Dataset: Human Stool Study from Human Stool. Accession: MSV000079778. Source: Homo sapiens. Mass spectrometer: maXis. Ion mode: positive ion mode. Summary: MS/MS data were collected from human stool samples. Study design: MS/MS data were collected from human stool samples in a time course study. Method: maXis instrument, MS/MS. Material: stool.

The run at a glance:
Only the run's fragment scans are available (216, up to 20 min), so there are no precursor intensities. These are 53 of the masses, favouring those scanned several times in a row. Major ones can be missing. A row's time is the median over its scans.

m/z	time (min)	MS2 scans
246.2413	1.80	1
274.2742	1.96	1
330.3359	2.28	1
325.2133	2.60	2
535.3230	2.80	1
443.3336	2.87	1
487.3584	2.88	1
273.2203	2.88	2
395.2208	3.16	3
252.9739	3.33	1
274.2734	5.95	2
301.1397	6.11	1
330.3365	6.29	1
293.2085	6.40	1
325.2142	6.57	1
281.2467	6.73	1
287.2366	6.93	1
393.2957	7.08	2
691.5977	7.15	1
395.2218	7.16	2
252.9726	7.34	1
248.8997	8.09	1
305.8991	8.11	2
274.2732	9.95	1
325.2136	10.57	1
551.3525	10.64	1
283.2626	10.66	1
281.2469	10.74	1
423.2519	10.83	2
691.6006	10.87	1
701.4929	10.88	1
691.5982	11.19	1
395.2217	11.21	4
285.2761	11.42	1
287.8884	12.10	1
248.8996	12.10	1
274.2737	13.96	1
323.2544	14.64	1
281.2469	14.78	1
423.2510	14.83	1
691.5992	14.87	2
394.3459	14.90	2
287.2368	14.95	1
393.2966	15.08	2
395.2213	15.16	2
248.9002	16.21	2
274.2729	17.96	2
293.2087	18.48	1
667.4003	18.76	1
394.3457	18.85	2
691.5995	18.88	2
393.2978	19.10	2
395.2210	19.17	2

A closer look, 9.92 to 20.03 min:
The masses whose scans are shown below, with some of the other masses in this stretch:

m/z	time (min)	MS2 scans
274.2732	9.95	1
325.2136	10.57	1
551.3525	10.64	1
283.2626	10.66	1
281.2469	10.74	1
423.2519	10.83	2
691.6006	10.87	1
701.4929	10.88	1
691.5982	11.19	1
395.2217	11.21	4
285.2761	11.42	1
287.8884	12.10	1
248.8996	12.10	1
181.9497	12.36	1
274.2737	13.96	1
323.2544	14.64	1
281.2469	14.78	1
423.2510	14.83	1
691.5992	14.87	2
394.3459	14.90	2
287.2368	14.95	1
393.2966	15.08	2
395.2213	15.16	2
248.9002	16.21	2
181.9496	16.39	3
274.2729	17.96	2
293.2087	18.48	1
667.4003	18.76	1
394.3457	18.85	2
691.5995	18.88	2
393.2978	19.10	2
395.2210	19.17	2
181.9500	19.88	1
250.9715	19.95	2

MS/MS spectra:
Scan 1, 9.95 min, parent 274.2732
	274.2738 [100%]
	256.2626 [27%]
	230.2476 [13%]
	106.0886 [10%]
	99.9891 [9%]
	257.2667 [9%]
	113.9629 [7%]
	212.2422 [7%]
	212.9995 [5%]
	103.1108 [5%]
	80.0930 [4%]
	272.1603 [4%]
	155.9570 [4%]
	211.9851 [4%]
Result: Neutral losses: H2O to 256.2626. Tentative composition C16H36NO2+.

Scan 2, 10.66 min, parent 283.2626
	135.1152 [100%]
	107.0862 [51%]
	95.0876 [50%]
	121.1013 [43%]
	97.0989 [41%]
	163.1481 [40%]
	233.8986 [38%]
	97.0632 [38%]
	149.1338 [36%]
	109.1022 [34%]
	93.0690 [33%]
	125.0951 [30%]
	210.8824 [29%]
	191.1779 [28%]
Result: Assigned product ions: 135.1152 C10H15+, 121.1013 C9H13+, 107.0862 C8H11+, 97.0632 C6H9O+. Tentative composition C18H35O2+. Much of the strong signal is not assigned to this ion.

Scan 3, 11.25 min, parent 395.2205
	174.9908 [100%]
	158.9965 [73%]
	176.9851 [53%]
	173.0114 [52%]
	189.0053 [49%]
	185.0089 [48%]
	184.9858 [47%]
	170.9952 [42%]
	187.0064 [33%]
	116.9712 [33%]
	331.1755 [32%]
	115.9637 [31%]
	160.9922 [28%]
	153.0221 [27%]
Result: Reads as metal adduct ion. This scan alone may not settle the call.

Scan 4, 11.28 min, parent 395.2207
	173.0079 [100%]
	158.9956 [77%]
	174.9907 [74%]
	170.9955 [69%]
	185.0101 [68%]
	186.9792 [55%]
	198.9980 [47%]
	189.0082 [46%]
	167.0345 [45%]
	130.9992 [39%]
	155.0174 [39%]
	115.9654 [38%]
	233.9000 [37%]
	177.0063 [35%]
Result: Reads as metal adduct ion. This scan alone may not settle the call.

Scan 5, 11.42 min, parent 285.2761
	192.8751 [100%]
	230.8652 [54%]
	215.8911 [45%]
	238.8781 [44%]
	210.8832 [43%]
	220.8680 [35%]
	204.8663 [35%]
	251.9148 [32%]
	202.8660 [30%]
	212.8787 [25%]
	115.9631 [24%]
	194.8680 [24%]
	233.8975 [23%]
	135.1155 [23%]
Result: Reads as inorganic or metal-containing ion. This scan alone may not settle the call.

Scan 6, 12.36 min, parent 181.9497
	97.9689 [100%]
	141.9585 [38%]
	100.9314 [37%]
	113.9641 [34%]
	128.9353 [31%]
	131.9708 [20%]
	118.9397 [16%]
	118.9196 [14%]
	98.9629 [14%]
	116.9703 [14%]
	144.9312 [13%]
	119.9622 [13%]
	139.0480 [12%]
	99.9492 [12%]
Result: Reads as inorganic or metal-containing ion. This scan alone may not settle the call.

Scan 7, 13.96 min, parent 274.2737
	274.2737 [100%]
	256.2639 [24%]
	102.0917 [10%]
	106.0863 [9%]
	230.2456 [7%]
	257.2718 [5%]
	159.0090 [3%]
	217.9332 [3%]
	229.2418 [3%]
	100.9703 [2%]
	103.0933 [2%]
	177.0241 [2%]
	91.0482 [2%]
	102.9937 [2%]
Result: Neutral losses: H2O to 256.2639. Assigned product ions: 256.2639 C16H34NO+, 230.2456 C14H32NO+, 106.0863 C4H12NO2+, 102.0917 C5H12NO+. Tentative composition C16H36NO2+.
Structure candidates, most likely first: Palmitic acid, CCCCCCCCCCCCCCCC(=O)O as [M+NH4]+: 25%; Lauryldiethanolamine, CCCCCCCCCCCCN(CCO)CCO as [M+H]+: 4%; not listed: 71%

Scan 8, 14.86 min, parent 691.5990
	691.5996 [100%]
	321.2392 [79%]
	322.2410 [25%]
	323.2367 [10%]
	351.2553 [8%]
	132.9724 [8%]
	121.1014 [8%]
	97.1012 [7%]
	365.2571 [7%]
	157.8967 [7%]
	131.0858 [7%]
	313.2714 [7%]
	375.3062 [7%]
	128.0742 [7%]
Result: By mass alone: 97.1012 C7H13+. Formula candidates: C40H84O6P+ 0.29.

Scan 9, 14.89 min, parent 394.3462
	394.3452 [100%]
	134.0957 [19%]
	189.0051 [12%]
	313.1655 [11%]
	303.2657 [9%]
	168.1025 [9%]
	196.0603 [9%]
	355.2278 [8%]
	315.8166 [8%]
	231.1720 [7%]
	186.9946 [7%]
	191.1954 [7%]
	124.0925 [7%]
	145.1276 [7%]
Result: Tentative composition C28H44N+. This scan alone may not settle the call.

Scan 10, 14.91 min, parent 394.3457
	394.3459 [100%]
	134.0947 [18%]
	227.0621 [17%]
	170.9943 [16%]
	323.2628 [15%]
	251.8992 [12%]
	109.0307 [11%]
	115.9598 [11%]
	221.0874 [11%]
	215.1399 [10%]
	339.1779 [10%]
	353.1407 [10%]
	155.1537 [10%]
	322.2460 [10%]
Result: Tentative composition C28H44N+. This scan alone may not settle the call.

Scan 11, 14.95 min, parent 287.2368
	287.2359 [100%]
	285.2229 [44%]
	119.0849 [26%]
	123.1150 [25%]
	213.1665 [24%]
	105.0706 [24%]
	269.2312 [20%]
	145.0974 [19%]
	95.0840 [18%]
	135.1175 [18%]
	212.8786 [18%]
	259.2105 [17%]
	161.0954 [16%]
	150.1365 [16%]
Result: Fragment formulas: 123.1150 C9H15+, 119.0849 C9H11+. Ion formula C20H31O+; adduct and structure open.

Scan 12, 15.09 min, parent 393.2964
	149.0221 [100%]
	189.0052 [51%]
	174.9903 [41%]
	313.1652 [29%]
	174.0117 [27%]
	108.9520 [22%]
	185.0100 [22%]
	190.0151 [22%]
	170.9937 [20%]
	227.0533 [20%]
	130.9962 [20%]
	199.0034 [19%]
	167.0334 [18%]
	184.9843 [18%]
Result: Tentative composition C22H42NaO4+. The call may need more than this one scan. Much of the strong signal is not assigned to this ion.

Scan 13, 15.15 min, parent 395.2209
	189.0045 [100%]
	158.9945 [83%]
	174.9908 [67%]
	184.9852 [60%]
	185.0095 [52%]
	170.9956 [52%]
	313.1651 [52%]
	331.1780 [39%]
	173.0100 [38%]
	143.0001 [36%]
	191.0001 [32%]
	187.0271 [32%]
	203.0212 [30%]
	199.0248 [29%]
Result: Reads as metal adduct ion. This scan alone may not settle the call.

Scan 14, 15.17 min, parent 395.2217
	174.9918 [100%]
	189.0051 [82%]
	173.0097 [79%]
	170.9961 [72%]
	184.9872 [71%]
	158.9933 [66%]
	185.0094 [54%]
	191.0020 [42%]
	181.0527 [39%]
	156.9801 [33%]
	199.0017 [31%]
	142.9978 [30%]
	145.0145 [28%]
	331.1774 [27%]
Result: Reads as metal adduct ion. This scan alone may not settle the call.

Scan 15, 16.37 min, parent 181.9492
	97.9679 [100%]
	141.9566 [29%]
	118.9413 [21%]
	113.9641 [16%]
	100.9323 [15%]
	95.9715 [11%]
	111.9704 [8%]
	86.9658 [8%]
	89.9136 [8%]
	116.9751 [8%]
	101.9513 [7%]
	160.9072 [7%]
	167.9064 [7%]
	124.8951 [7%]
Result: Reads as inorganic or metal-containing ion.

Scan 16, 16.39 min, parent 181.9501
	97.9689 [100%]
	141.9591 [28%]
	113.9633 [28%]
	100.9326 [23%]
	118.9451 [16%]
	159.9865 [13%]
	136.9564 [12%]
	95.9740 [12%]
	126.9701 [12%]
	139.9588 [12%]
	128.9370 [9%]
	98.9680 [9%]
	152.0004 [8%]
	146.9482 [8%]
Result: Reads as inorganic or metal-containing ion.

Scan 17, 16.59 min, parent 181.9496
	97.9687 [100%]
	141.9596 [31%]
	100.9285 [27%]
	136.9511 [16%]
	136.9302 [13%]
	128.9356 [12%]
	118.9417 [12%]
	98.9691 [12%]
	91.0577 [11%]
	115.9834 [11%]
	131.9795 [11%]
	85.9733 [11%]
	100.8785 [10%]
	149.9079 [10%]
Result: Reads as inorganic or metal-containing ion. This scan alone may not settle the call.

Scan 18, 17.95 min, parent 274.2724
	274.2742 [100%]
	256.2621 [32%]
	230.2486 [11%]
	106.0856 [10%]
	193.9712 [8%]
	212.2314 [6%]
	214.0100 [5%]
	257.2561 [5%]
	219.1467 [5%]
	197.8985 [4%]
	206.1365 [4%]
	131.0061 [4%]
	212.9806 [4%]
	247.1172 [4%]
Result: Neutral losses: H2O to 256.2621. Peaks explained: 256.2621 C16H34NO+, 230.2486 C14H32NO+, 106.0856 C4H12NO2+. Tentative composition C16H36NO2+.

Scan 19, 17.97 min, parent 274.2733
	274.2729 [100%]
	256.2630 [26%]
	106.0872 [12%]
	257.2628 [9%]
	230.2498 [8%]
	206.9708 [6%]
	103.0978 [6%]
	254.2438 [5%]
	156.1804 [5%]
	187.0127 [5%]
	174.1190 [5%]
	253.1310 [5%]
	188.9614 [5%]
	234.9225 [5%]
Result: Neutral losses: H2O to 256.2630. Assigned ions: 256.2630 C16H34NO+, 230.2498 C14H32NO+, 106.0872 C4H12NO2+. Tentative composition C16H36NO2+.

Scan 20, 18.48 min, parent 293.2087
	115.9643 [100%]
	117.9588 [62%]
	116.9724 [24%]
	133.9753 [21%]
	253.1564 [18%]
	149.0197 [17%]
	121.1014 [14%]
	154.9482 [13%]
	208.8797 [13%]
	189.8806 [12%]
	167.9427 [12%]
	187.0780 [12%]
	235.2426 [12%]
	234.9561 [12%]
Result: Unknown.

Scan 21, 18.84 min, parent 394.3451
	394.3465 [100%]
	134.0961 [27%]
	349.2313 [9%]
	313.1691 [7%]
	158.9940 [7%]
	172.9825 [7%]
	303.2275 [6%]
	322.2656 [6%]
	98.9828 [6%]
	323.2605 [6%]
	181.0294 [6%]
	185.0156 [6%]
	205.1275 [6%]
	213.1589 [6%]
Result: Tentative composition C28H44N+. This scan alone may not settle the call.

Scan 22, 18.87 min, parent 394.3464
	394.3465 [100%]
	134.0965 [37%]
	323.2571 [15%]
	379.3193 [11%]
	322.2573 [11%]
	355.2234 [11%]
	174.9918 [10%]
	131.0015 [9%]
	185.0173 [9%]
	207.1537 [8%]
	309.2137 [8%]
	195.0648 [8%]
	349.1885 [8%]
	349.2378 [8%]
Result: Tentative composition C28H44N+. This scan alone may not settle the call.

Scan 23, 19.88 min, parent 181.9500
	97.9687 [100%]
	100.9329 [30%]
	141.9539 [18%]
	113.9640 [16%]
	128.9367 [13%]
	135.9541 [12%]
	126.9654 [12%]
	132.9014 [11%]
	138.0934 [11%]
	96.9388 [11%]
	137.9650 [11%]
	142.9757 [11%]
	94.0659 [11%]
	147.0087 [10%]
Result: Reads as inorganic or metal-containing ion. This scan alone may not settle the call.

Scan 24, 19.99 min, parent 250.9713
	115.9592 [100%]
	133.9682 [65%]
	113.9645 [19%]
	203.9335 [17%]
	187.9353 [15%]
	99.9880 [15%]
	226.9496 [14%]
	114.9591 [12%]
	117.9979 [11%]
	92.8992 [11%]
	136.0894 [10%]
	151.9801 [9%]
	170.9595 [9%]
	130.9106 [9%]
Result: Formula candidates: C3H9O9P2+ 0.15.

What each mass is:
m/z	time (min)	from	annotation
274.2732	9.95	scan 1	tentatively C16H36NO2+
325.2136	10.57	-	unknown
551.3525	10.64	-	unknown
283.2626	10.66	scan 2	tentatively C18H35O2+ (the spectrum may be mixed)
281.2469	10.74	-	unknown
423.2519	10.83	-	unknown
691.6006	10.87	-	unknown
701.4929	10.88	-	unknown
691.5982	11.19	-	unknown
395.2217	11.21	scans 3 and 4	probably a metal adduct ion
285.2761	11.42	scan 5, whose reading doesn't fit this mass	unknown
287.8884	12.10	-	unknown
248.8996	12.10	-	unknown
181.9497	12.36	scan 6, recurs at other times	probably an inorganic or metal-containing ion (perhaps background, or a peak's tail)
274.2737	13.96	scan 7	tentatively C16H36NO2+
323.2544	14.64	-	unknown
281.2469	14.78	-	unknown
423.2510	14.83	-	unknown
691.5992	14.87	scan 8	unknown
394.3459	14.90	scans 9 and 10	tentatively C28H44N+
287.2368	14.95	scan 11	probably C20H31O+
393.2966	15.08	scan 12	tentatively C22H42NaO4+ (the spectrum may be mixed)
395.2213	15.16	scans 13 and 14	probably a metal adduct ion
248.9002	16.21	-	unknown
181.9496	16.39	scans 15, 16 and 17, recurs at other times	probably an inorganic or metal-containing ion (perhaps background, or a peak's tail)
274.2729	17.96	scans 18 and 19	tentatively C16H36NO2+
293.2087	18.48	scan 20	unknown
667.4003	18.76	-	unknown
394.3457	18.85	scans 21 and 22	tentatively C28H44N+
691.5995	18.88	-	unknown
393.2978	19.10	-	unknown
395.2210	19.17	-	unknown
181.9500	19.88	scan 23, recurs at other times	probably an inorganic or metal-containing ion (perhaps background, or a peak's tail)
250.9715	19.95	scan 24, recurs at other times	unknown (perhaps background, or a peak's tail)